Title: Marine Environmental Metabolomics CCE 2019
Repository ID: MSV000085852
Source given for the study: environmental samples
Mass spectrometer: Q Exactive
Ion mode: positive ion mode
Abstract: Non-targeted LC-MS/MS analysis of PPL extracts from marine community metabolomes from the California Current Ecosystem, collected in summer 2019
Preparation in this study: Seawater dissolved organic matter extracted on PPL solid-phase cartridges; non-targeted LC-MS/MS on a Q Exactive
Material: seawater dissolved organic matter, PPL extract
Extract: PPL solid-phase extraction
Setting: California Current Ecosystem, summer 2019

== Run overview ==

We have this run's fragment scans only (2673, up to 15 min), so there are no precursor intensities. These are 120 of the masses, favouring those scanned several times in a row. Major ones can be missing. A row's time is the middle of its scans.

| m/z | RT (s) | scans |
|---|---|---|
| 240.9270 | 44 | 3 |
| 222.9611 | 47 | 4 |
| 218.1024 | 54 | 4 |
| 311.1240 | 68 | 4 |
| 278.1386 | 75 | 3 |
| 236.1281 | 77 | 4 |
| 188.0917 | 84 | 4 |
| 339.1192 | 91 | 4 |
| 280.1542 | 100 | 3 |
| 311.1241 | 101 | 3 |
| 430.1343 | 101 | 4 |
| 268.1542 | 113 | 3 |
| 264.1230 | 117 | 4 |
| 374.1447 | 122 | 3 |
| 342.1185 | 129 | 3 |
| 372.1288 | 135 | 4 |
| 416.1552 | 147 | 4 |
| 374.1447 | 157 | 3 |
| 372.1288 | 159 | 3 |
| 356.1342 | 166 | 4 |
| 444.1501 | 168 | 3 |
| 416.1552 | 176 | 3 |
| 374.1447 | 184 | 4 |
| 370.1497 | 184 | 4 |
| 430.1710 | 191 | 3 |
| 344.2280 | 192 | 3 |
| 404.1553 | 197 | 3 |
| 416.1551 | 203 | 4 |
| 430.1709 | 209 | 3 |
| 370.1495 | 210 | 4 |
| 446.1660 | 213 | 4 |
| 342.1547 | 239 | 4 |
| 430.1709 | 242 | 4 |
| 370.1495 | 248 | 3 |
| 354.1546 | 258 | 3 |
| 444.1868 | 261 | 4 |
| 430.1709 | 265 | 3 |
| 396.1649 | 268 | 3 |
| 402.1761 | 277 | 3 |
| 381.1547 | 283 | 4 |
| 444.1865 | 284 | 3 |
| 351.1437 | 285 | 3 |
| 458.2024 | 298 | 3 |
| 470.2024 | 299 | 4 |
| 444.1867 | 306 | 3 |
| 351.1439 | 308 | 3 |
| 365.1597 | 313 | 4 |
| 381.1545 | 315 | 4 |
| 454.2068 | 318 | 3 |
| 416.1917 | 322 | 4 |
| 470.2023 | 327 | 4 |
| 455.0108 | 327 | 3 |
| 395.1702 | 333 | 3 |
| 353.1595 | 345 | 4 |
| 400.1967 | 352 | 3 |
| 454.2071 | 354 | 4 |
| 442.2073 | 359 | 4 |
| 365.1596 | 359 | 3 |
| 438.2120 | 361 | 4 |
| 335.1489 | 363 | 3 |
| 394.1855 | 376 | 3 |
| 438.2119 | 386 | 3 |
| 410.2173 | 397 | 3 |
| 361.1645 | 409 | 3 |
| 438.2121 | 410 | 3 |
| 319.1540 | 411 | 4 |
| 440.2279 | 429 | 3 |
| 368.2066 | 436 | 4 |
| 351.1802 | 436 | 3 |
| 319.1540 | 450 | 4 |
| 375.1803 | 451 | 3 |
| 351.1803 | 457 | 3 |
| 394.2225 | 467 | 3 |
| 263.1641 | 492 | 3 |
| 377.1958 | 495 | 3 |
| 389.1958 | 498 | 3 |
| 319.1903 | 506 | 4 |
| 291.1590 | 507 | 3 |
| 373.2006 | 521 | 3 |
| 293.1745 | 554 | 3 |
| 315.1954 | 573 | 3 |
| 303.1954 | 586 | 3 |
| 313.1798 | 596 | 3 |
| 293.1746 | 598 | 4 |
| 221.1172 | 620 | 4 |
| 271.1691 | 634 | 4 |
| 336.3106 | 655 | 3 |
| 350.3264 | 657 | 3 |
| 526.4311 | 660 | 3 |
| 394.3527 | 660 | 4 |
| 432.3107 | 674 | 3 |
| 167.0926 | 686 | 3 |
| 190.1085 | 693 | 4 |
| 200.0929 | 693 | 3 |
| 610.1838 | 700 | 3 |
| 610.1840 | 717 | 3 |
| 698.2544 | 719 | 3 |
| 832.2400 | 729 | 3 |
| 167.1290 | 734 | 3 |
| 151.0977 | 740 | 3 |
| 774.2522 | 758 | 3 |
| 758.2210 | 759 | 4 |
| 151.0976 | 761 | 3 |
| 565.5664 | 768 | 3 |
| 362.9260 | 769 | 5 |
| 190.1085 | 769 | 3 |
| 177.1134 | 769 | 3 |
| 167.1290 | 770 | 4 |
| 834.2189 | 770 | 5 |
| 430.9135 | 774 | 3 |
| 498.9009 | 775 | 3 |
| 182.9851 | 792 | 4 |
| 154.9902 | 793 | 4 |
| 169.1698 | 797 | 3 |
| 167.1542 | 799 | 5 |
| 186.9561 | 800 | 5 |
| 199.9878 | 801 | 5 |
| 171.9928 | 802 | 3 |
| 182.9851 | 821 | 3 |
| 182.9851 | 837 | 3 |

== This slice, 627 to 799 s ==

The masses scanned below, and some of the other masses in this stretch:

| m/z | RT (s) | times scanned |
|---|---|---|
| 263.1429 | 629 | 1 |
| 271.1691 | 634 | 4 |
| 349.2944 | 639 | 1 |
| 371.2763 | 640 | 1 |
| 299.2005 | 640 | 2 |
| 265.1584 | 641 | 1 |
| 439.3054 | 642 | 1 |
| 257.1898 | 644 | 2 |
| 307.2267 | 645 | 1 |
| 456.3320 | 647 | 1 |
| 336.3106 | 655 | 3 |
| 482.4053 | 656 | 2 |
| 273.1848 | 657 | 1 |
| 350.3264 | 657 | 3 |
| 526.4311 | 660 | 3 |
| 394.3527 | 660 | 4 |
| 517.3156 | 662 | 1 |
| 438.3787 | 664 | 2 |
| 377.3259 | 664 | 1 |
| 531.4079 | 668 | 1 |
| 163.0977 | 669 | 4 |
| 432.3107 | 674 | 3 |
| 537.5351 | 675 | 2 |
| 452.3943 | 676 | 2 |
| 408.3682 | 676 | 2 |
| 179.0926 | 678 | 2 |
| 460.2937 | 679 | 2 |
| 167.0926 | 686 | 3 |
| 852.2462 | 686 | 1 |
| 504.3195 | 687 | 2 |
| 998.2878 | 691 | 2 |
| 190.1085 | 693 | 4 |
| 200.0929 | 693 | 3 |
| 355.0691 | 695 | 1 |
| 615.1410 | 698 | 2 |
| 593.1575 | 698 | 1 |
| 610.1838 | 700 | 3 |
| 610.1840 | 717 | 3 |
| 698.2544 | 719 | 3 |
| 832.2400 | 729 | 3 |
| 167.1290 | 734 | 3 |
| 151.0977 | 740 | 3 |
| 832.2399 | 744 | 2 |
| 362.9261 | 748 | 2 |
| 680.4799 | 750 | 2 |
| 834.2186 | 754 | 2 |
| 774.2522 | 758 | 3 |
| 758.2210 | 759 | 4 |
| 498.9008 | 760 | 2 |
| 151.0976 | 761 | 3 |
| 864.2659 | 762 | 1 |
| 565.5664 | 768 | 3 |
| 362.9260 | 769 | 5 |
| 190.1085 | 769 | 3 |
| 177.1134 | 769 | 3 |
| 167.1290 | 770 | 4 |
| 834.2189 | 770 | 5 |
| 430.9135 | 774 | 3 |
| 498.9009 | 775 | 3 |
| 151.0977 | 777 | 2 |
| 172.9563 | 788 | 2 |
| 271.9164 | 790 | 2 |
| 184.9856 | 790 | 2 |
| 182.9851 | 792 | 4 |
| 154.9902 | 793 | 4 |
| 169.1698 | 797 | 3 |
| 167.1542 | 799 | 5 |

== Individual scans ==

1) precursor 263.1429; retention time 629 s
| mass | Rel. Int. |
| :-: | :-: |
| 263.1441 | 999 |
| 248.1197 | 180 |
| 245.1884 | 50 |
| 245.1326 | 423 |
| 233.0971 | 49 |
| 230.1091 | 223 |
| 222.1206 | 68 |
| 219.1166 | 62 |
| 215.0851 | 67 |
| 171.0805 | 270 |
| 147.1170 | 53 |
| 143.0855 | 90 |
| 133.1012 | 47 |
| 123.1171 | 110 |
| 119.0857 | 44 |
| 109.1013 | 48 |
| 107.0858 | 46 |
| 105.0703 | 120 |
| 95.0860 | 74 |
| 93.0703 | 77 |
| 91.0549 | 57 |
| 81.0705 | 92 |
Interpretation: The ion is C19H19O+.
Peaks: 81.0705 C6H9+; 91.0549 C7H7+; 93.0703 C7H9+; 95.0860 C7H11+; 105.0703 C8H9+; 107.0858 C8H11+; 109.1013 C8H13+; 119.0857 C9H11+; 143.0855 C11H11+; 147.1170 C11H15+; 171.0805 C12H11O+; 219.1166 C17H15+; 230.1091 C18H14+•; 233.0971 C17H13O+; 245.1326 C19H17+; 248.1197 C18H16O+•; 263.1441 precursor

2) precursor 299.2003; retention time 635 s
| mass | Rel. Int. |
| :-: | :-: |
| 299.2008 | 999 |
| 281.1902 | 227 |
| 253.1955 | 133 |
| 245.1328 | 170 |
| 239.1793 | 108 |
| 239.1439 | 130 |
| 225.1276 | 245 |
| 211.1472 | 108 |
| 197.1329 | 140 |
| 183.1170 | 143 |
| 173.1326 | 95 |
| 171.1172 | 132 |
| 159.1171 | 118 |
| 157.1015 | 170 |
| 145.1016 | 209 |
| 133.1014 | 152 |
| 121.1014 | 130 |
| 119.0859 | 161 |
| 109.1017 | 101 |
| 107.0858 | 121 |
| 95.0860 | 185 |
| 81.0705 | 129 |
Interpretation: The ion is C20H27O2+.
Possible structures for C20H28O3 [M+H-H2O]+ (probability): hydroxyretinoate, CC(C=CC1=C(C)C(O)CCC1(C)C)=CC=CC(C)=CC(=O)O: 39%; 5,6-epoxyretinoate, CC(C=CC12OC1(C)CCCC2(C)C)=CC=CC(C)=CC(=O)O: 11%; CC(C=CC=C(C)C1C=C2C(C)(C)CCCC2(C)O1)=CC(=O)O: 10%; CC(C=CC1=C(C)CC(O)CC1(C)C)=CC=CC(C)=CC(=O)O: 7%; 18-hydroxyretinoate, CC(C=CC1=C(CO)CCCC1(C)C)=CC=CC(C)=CC(=O)O: 5%; other: 28%
Peaks: 81.0705 C6H9+; 95.0860 C7H11+; 107.0858 C8H11+; 109.1017 C8H13+; 119.0859 C9H11+; 121.1014 C9H13+; 159.1171 C12H15+; 171.1172 C13H15+; 173.1326 C13H17+; 183.1170 C14H15+; 197.1329 C15H17+; 225.1276 C16H17O+; 239.1439 C17H19O+; 239.1793 C18H23+; 253.1955 C19H25+; 281.1902 C20H25O+; 299.2008 precursor

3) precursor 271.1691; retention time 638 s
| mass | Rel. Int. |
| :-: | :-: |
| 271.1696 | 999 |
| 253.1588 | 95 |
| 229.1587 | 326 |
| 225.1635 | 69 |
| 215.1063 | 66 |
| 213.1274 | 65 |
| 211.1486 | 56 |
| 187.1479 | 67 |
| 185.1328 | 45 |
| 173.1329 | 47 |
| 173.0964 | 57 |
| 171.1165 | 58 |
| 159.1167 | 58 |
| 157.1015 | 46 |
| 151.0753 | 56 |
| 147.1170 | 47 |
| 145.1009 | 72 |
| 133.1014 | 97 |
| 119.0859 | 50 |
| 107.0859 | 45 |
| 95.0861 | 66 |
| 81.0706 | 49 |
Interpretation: The ion is C18H23O2+.
Peaks: 81.0706 C6H9+; 95.0861 C7H11+; 107.0859 C8H11+; 119.0859 C9H11+; 147.1170 C11H15+; 151.0753 C9H11O2+; 159.1167 C12H15+; 171.1165 C13H15+; 173.0964 C12H13O+; 173.1329 C13H17+; 185.1328 C14H17+; 187.1479 C14H19+; 211.1486 C16H19+; 213.1274 C15H17O+; 229.1587 C16H21O+; 253.1588 C18H21O+; 271.1696 precursor

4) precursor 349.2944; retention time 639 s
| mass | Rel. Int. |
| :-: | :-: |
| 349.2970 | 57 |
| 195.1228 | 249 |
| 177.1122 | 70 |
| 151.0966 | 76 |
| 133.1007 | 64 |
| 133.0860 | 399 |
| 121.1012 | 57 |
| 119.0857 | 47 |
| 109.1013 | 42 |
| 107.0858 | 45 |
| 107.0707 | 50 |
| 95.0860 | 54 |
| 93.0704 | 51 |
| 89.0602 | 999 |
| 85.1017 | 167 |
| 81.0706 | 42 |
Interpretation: Tentatively 2-[2-[2-(2-undecoxyethoxy)ethoxy]ethoxy]ethanol, CCCCCCCCCCCOCCOCCOCCOCCO or a related isomer (C19H40O5, [M+H]+). Class: Organooxygen compounds.
Peaks: 81.0706 C6H9+; 85.1017 C6H13+; 93.0704 C7H9+; 95.0860 C7H11+; 107.0707 C4H11O3+; 107.0858 C8H11+; 109.1013 C8H13+; 119.0857 C9H11+; 121.1012 C9H13+; 151.0966 C6H15O4+; 195.1228 C8H19O5+; 349.2970 precursor

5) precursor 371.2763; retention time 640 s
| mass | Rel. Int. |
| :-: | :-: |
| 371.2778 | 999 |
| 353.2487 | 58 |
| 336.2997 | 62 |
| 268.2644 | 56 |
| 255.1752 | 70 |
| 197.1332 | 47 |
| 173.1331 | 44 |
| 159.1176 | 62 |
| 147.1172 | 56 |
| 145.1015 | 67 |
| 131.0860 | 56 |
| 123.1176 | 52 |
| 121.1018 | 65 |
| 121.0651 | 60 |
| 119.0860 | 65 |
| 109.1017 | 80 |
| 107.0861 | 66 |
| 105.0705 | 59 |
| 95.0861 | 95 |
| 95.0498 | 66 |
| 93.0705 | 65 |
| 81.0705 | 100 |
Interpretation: Comes out with scan 4, and together they fit one molecule, C19H40O5, as [M+H]+ there and [M+Na]+ here. That would make the ion C19H40NaO5+.
Peaks: 81.0705 C6H9+; 93.0705 C7H9+; 95.0498 C6H7O+; 95.0861 C7H11+; 105.0705 C8H9+; 107.0861 C8H11+; 109.1017 C8H13+; 119.0860 C9H11+; 121.0651 C8H9O+; 121.1018 C9H13+; 123.1176 C9H15+; 131.0860 C10H11+; 147.1172 C11H15+; 159.1176 C12H15+; 173.1331 C13H17+; 371.2778 precursor

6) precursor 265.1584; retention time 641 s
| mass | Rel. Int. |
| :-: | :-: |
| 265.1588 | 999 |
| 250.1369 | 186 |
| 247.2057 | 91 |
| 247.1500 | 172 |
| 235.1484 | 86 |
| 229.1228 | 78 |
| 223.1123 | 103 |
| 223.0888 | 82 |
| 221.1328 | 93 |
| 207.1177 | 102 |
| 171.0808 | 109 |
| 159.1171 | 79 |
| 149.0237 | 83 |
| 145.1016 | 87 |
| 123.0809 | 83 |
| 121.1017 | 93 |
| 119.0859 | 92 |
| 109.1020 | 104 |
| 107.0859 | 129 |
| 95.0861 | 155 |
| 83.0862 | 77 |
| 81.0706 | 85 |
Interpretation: The ion is C19H21O+.
Peaks: 81.0706 C6H9+; 83.0862 C6H11+; 95.0861 C7H11+; 107.0859 C8H11+; 109.1020 C8H13+; 119.0859 C9H11+; 121.1017 C9H13+; 123.0809 C8H11O+; 159.1171 C12H15+; 171.0808 C12H11O+; 207.1177 C16H15+; 221.1328 C17H17+; 223.1123 C16H15O+; 235.1484 C18H19+; 250.1369 C18H18O+•; 265.1588 precursor

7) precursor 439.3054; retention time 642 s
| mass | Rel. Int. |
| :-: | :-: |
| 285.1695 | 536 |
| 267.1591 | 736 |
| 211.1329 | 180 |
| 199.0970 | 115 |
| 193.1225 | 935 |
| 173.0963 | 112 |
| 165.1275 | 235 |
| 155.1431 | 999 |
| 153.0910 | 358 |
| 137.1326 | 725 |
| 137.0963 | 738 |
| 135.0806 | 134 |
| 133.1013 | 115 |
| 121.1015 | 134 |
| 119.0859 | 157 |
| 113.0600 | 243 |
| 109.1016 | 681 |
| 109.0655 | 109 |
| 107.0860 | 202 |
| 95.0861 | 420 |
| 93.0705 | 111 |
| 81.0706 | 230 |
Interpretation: The ion is C25H43O6+.
Peaks: 81.0706 C6H9+; 93.0705 C7H9+; 95.0861 C7H11+; 107.0860 C8H11+; 109.0655 C7H9O+; 109.1016 C8H13+; 113.0600 C6H9O2+; 119.0859 C9H11+; 121.1015 C9H13+; 135.0806 C9H11O+; 137.0963 C9H13O+; 137.1326 C10H17+; 153.0910 C9H13O2+; 155.1431 C10H19O+; 165.1275 C11H17O+; 173.0963 C12H13O+; 193.1225 C12H17O2+; 199.0970 C10H15O4+; 211.1329 C12H19O3+; 267.1591 C15H23O4+

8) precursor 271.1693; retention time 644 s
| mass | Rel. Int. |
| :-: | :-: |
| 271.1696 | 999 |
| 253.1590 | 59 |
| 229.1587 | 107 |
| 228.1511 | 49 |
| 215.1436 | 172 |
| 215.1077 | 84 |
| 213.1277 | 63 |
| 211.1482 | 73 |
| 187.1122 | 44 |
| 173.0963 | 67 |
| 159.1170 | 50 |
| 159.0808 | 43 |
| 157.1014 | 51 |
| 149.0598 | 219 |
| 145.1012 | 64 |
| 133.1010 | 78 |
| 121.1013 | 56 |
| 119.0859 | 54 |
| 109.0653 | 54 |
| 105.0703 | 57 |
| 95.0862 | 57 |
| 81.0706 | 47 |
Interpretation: The ion is C18H23O2+.
Peaks: 81.0706 C6H9+; 95.0862 C7H11+; 105.0703 C8H9+; 109.0653 C7H9O+; 119.0859 C9H11+; 121.1013 C9H13+; 149.0598 C9H9O2+; 159.0808 C11H11O+; 159.1170 C12H15+; 173.0963 C12H13O+; 187.1122 C13H15O+; 211.1482 C16H19+; 213.1277 C15H17O+; 215.1077 C14H15O2+; 215.1436 C15H19O+; 228.1511 C16H20O+•; 229.1587 C16H21O+; 253.1590 C18H21O+; 271.1696 precursor

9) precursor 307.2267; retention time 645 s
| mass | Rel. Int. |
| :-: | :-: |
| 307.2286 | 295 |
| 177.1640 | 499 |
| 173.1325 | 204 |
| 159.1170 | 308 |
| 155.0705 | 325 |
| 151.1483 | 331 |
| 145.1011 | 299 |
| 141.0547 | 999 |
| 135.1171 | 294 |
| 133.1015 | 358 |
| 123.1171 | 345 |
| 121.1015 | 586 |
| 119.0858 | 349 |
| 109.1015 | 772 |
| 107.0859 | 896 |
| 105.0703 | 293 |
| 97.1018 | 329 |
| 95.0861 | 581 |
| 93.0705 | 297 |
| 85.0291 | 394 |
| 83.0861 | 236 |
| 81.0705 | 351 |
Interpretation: The ion is C19H31O3+.
Peaks: 81.0705 C6H9+; 83.0861 C6H11+; 85.0291 C4H5O2+; 93.0705 C7H9+; 95.0861 C7H11+; 97.1018 C7H13+; 105.0703 C8H9+; 107.0859 C8H11+; 109.1015 C8H13+; 119.0858 C9H11+; 121.1015 C9H13+; 123.1171 C9H15+; 135.1171 C10H15+; 141.0547 C7H9O3+; 151.1483 C11H19+; 155.0705 C8H11O3+; 159.1170 C12H15+; 173.1325 C13H17+; 177.1640 C13H21+; 307.2286 precursor

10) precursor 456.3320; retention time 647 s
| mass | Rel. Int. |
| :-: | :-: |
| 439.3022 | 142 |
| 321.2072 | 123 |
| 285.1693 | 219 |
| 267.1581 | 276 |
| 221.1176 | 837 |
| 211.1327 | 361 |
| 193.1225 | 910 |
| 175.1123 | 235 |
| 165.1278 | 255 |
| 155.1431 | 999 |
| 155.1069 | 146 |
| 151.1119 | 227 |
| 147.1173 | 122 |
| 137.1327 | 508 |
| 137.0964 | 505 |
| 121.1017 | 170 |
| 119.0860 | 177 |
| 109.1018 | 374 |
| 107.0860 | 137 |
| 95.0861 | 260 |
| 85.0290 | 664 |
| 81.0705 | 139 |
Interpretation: C25H46NO6+; most likely C25H42O6 as [M+NH4]+. No structure assigned.
Peaks: 81.0705 C6H9+; 85.0290 C4H5O2+; 95.0861 C7H11+; 107.0860 C8H11+; 109.1018 C8H13+; 119.0860 C9H11+; 121.1017 C9H13+; 137.0964 C9H13O+; 137.1327 C10H17+; 147.1173 C11H15+; 151.1119 C10H15O+; 155.1069 C9H15O2+; 155.1431 C10H19O+; 165.1278 C11H17O+; 175.1123 C12H15O+; 193.1225 C12H17O2+; 211.1327 C12H19O3+; 221.1176 C13H17O3+

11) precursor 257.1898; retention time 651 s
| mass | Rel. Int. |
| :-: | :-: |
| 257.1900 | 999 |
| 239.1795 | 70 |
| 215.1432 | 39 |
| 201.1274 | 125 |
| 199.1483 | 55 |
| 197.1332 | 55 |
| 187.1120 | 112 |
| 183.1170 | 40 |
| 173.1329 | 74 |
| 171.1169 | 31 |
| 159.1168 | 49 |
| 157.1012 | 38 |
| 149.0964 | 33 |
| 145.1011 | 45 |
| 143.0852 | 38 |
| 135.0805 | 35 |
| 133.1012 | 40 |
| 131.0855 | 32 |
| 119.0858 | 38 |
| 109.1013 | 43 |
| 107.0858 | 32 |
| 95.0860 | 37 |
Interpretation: The ion is C18H25O+.
Peaks: 95.0860 C7H11+; 107.0858 C8H11+; 109.1013 C8H13+; 119.0858 C9H11+; 131.0855 C10H11+; 135.0805 C9H11O+; 143.0852 C11H11+; 149.0964 C10H13O+; 159.1168 C12H15+; 171.1169 C13H15+; 173.1329 C13H17+; 183.1170 C14H15+; 187.1120 C13H15O+; 197.1332 C15H17+; 199.1483 C15H19+; 201.1274 C14H17O+; 215.1432 C15H19O+; 239.1795 C18H23+; 257.1900 precursor

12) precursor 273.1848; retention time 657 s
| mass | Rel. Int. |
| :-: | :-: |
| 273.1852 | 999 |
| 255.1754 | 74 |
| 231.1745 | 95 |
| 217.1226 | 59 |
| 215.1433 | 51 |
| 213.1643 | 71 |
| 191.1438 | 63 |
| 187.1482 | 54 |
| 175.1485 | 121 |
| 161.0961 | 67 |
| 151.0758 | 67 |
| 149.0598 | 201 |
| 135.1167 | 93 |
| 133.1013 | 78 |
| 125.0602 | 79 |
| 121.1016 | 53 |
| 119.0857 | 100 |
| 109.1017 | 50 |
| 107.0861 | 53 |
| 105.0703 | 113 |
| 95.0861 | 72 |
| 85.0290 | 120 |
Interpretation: The ion is C18H25O2+.
Peaks: 85.0290 C4H5O2+; 95.0861 C7H11+; 105.0703 C8H9+; 107.0861 C8H11+; 109.1017 C8H13+; 119.0857 C9H11+; 121.1016 C9H13+; 125.0602 C7H9O2+; 135.1167 C10H15+; 149.0598 C9H9O2+; 151.0758 C9H11O2+; 161.0961 C11H13O+; 175.1485 C13H19+; 187.1482 C14H19+; 191.1438 C13H19O+; 213.1643 C16H21+; 215.1433 C15H19O+; 217.1226 C14H17O2+; 231.1745 C16H23O+; 255.1754 C18H23O+; 273.1852 precursor

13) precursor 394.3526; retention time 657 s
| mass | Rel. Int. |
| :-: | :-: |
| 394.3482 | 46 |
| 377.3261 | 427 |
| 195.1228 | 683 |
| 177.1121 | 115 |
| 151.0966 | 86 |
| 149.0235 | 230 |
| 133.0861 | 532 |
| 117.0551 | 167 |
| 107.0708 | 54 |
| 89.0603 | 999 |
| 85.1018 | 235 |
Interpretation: C21H48NO5+; most likely C21H44O5 as [M+NH4]+. No structure assigned. Class: Organooxygen compounds.
Possible structures for C21H44O5 [M+NH4]+ (probability): 2-[2-[2-(2-tridecoxyethoxy)ethoxy]ethoxy]ethanol, CCCCCCCCCCCCCOCCOCCOCCOCCO: 13%; 2-[2-[2-(2-tridecan-7-yloxyethoxy)ethoxy]ethoxy]ethanol, CCCCCCC(CCCCCC)OCCOCCOCCOCCO: 6%; CCCCCCCCCCCC(C)OCCOCCOCCOCCO (in silico): 4%; other: 77%
Peaks: 85.1018 C6H13+; 107.0708 C4H11O3+; 117.0551 C5H9O3+; 151.0966 C6H15O4+; 195.1228 C8H19O5+

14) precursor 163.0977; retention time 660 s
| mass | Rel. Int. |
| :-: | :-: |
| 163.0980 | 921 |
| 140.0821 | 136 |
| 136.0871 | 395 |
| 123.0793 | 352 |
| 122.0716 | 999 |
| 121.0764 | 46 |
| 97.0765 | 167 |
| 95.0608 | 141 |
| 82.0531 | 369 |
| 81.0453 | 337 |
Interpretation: The ion is C8H11N4+.
Peaks: 81.0453 C4H5N2+; 95.0608 C5H7N2+; 97.0765 C5H9N2+; 121.0764 C7H9N2+; 122.0716 C6H8N3+; 123.0793 C6H9N3+•; 136.0871 C7H10N3+; 163.0980 precursor

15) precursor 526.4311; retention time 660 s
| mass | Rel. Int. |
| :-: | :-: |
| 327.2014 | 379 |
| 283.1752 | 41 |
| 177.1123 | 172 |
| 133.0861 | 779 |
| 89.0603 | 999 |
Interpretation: C27H60NO8+; most likely C27H56O8 as [M+NH4]+. No structure assigned. Class: Organooxygen compounds.
Possible structures for C27H56O8 [M+NH4]+ (probability): CCCCCCCCCCCCCOCCOCCOCCOCCOCCOCCOCCO: 19%; CCCCCCCCCCCC(C)OCCOCCOCCOCCOCCOCCOCCO (in silico): 10%; other: 71%
Peaks: 283.1752 C12H27O7+

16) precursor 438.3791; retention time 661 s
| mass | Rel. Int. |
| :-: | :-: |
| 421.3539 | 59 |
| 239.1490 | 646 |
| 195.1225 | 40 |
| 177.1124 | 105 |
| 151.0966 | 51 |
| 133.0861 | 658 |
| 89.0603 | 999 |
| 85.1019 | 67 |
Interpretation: C23H52NO6+; most likely C23H48O6 as [M+NH4]+. No structure assigned. Class: Organooxygen compounds.
Possible structures for C23H48O6 [M+NH4]+ (probability): 2-[2-[2-[2-(2-tridecoxyethoxy)ethoxy]ethoxy]ethoxy]ethanol, CCCCCCCCCCCCCOCCOCCOCCOCCOCCO: 22%; CCCCCCCCCCCC(C)OCCOCCOCCOCCOCCO (in silico): 5%; other: 73%
Peaks: 85.1019 C6H13+; 151.0966 C6H15O4+; 195.1225 C8H19O5+; 239.1490 C10H23O6+; 421.3539 C23H49O6+

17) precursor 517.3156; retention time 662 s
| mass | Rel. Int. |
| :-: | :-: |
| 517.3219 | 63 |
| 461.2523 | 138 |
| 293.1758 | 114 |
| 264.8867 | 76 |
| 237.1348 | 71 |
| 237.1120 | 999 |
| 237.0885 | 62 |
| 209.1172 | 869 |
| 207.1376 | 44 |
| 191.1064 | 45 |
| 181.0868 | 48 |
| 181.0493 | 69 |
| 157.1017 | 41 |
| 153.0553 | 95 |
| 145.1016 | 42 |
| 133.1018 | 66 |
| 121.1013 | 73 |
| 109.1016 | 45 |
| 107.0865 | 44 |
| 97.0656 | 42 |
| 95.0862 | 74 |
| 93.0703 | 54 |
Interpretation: The ion is C30H45O7+.
Peaks: 93.0703 C7H9+; 95.0862 C7H11+; 97.0656 C6H9O+; 107.0865 C8H11+; 109.1016 C8H13+; 121.1013 C9H13+; 153.0553 C8H9O3+; 181.0493 C9H9O4+; 181.0868 C10H13O3+; 191.1064 C12H15O2+; 209.1172 C12H17O3+; 237.1120 C13H17O4+; 237.1348 C10H21O6+; 293.1758 C17H25O4+; 517.3219 precursor

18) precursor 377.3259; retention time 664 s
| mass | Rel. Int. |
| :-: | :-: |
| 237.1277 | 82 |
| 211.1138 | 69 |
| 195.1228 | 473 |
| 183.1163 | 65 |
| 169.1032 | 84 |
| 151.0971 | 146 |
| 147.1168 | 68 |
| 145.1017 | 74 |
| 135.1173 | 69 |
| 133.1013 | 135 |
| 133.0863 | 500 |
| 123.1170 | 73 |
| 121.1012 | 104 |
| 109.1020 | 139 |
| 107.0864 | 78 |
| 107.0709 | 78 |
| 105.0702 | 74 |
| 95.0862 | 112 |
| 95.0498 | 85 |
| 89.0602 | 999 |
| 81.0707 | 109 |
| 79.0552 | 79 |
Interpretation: Comes out with scan 13, and together they fit one molecule, C21H44O5, as [M+NH4]+ there and [M+H]+ here. Tentatively 2-[2-[2-(2-tridecoxyethoxy)ethoxy]ethoxy]ethanol, CCCCCCCCCCCCCOCCOCCOCCOCCO or a related isomer (C21H44O5, [M+H]+).
Peaks: 79.0552 C6H7+; 81.0707 C6H9+; 95.0498 C6H7O+; 95.0862 C7H11+; 105.0702 C8H9+; 107.0709 C4H11O3+; 107.0864 C8H11+; 109.1020 C8H13+; 121.1012 C9H13+; 123.1170 C9H15+; 135.1173 C10H15+; 147.1168 C11H15+; 151.0971 C6H15O4+; 195.1228 C8H19O5+

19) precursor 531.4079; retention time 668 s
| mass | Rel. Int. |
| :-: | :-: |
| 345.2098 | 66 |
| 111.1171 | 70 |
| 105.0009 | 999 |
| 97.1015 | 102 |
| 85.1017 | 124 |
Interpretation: C30H59O5S+; most likely C30H58O5S as [M+H]+. No structure assigned. Class: Carboxylic acids and derivatives.
Possible structures for C30H58O5S [M+H]+ (probability): Didodecyl 3,3'-sulphinylbispropionate, CCCCCCCCCCCCOC(=O)CC[S+]([O-])CCC(=O)OCCCCCCCCCCCC: 44%; CCCCCCCCCCCCOC(=O)CCSCCC(=O)OCCCCCCC(O)CCCCC: 4%; CCCCCCCCCCCCOC(=O)CCSCC(O)C(=O)OCCCCCCCCCCCC: 3%; CCCCCCCCCCCCOC(=O)CCSCCC(=O)OCCCCCCCCCCCCO (in silico): 3%; other: 46%
Peaks: 85.1017 C6H13+; 97.1015 C7H13+; 105.0009 C3H5O2S+; 111.1171 C8H15+; 345.2098 C18H33O4S+

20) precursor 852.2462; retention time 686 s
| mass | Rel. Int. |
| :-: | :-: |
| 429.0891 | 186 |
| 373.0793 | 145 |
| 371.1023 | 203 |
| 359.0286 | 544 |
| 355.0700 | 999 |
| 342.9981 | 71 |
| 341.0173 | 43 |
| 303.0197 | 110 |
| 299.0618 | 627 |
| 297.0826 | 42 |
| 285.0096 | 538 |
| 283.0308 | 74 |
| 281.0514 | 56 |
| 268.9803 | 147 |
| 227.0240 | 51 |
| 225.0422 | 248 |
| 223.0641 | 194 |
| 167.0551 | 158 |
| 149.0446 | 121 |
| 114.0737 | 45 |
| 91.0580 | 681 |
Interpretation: Reads as siloxane background ion.

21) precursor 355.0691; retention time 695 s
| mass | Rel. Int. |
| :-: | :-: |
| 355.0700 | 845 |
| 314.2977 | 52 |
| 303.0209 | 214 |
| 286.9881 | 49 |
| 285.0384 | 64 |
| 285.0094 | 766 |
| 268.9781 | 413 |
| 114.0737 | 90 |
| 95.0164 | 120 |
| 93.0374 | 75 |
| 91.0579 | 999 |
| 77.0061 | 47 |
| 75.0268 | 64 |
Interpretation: Reads as siloxane background ion.

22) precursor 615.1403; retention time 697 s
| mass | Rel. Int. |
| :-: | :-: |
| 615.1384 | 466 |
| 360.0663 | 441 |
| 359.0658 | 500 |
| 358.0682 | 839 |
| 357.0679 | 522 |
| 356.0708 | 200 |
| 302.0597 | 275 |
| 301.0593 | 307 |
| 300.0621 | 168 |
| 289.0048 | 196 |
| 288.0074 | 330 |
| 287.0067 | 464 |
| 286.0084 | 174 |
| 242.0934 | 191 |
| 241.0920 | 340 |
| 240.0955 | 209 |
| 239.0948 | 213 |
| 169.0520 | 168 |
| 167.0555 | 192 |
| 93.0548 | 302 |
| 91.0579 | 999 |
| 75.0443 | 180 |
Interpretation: Fragments with one fitting formula: 93.0548 C3H9O3+, 75.0443 C3H7O2+.

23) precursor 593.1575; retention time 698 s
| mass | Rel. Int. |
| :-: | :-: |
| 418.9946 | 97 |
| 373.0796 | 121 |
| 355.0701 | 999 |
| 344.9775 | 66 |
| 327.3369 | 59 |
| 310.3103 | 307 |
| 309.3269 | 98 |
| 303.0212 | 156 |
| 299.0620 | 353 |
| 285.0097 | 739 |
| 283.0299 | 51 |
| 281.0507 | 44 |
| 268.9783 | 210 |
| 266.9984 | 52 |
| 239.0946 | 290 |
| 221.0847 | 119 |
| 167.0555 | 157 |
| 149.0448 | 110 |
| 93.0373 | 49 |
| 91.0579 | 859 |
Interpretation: Reads as siloxane background ion.

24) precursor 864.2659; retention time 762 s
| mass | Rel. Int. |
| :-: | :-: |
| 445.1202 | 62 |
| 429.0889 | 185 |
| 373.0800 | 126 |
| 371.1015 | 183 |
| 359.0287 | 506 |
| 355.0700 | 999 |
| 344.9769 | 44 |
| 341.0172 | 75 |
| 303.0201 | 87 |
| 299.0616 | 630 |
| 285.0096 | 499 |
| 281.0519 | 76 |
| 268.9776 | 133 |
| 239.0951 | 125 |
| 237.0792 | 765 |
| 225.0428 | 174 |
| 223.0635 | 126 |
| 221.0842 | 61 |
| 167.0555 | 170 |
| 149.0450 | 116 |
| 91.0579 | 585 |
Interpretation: Reads as siloxane background ion.

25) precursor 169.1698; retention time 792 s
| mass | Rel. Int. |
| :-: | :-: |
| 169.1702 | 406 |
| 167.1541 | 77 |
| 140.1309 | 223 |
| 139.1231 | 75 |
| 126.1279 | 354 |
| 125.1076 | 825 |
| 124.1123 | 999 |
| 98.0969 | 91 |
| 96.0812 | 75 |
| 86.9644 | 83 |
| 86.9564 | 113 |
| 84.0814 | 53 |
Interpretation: C10H21N2+; most likely C10H20N2 as [M+H]+. No structure assigned.
Peaks: 84.0814 C5H10N+; 96.0812 C6H10N+; 98.0969 C6H12N+; 124.1123 C8H14N+; 125.1076 C7H13N2+; 126.1279 C8H16N+; 139.1231 C8H15N2+; 169.1702 precursor

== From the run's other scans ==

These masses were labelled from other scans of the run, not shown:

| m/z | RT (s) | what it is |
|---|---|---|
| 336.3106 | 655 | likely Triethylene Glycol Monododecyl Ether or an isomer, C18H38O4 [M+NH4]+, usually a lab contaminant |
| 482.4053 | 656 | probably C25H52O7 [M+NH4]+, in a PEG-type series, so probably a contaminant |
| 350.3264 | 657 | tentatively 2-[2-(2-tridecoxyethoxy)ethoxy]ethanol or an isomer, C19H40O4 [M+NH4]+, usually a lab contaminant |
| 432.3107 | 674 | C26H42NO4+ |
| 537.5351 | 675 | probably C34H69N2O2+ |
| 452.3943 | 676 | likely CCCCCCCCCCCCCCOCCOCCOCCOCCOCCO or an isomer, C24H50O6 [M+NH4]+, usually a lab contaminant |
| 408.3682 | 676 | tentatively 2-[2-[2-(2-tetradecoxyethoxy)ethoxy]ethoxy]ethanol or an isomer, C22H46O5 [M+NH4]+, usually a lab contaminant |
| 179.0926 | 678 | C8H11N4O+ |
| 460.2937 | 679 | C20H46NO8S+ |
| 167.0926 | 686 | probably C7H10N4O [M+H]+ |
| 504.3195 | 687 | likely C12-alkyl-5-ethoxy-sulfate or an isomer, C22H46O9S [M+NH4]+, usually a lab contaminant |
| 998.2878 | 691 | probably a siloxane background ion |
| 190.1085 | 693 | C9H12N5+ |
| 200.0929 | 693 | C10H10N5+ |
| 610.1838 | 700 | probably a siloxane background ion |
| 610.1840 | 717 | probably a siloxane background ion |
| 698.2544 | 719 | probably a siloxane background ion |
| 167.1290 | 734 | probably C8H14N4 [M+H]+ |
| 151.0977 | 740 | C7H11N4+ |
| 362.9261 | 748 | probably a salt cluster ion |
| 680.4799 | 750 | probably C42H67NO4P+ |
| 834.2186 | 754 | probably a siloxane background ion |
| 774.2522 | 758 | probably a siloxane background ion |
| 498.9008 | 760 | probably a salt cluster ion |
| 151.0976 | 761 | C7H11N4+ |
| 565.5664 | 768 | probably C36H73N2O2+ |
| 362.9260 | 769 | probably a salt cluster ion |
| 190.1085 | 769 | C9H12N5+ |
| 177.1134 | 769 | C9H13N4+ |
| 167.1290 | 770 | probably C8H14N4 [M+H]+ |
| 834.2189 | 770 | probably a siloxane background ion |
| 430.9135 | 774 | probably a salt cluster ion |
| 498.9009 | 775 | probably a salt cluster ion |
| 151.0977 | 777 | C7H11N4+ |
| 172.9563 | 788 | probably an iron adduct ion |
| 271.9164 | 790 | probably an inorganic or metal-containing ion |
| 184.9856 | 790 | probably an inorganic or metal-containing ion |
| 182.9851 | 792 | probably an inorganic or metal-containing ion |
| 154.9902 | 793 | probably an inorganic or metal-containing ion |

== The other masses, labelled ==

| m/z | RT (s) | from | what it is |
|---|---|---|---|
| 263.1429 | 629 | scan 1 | C19H19O+ |
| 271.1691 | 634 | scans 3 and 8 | C18H23O2+, in a PEG-type series, so probably a contaminant |
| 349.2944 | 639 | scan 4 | tentatively 2-[2-[2-(2-undecoxyethoxy)ethoxy]ethoxy]ethanol or an isomer, C19H40O5 [M+H]+, usually a lab contaminant |
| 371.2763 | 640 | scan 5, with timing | probably [M+Na]+ of the molecule that gives 349.2944 (C19H40O5), usually a lab contaminant |
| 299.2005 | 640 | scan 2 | C20H27O2+ |
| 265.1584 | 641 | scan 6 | C19H21O+ |
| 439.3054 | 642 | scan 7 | C25H43O6+ |
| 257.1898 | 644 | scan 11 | C18H25O+ |
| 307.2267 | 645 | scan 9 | C19H31O3+ |
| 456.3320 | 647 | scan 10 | probably C25H42O6 [M+NH4]+ |
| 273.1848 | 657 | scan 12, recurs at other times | C18H25O2+ (perhaps background, or a peak's tail) |
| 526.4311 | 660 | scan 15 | probably C27H56O8 [M+NH4]+, in a PEG-type series, so probably a contaminant |
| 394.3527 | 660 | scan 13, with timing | probably [M+NH4]+ of the molecule that gives 377.3259 (C21H44O5), usually a lab contaminant |
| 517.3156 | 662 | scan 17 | C30H45O7+ |
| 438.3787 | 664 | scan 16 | probably C23H48O6 [M+NH4]+, in a PEG-type series, so probably a contaminant |
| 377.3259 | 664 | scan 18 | tentatively 2-[2-[2-(2-tridecoxyethoxy)ethoxy]ethoxy]ethanol or an isomer, C21H44O5 [M+H]+, usually a lab contaminant |
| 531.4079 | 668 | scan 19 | probably C30H58O5S [M+H]+ |
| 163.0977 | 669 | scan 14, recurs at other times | C8H11N4+ (perhaps background, or a peak's tail) |
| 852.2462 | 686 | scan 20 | probably a siloxane background ion |
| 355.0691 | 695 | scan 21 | probably a siloxane background ion |
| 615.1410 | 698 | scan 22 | no label |
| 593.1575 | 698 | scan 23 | probably a siloxane background ion |
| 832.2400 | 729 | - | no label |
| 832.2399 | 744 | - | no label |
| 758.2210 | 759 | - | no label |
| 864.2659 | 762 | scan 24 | probably a siloxane background ion |
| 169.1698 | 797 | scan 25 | probably C10H20N2 [M+H]+ |
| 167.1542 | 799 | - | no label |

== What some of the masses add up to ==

- At 639 s, 2 masses probably come from one molecule, tentatively 2-[2-[2-(2-undecoxyethoxy)ethoxy]ethoxy]ethanol or an isomer (C19H40O5), usually a lab contaminant: 349.2944 [M+H]+ and 371.2763 [M+Na]+.
- At 664 s, 2 masses probably come from one molecule, tentatively 2-[2-[2-(2-tridecoxyethoxy)ethoxy]ethoxy]ethanol or an isomer (C21H44O5), usually a lab contaminant: 377.3259 [M+H]+ and 394.3527 [M+NH4]+.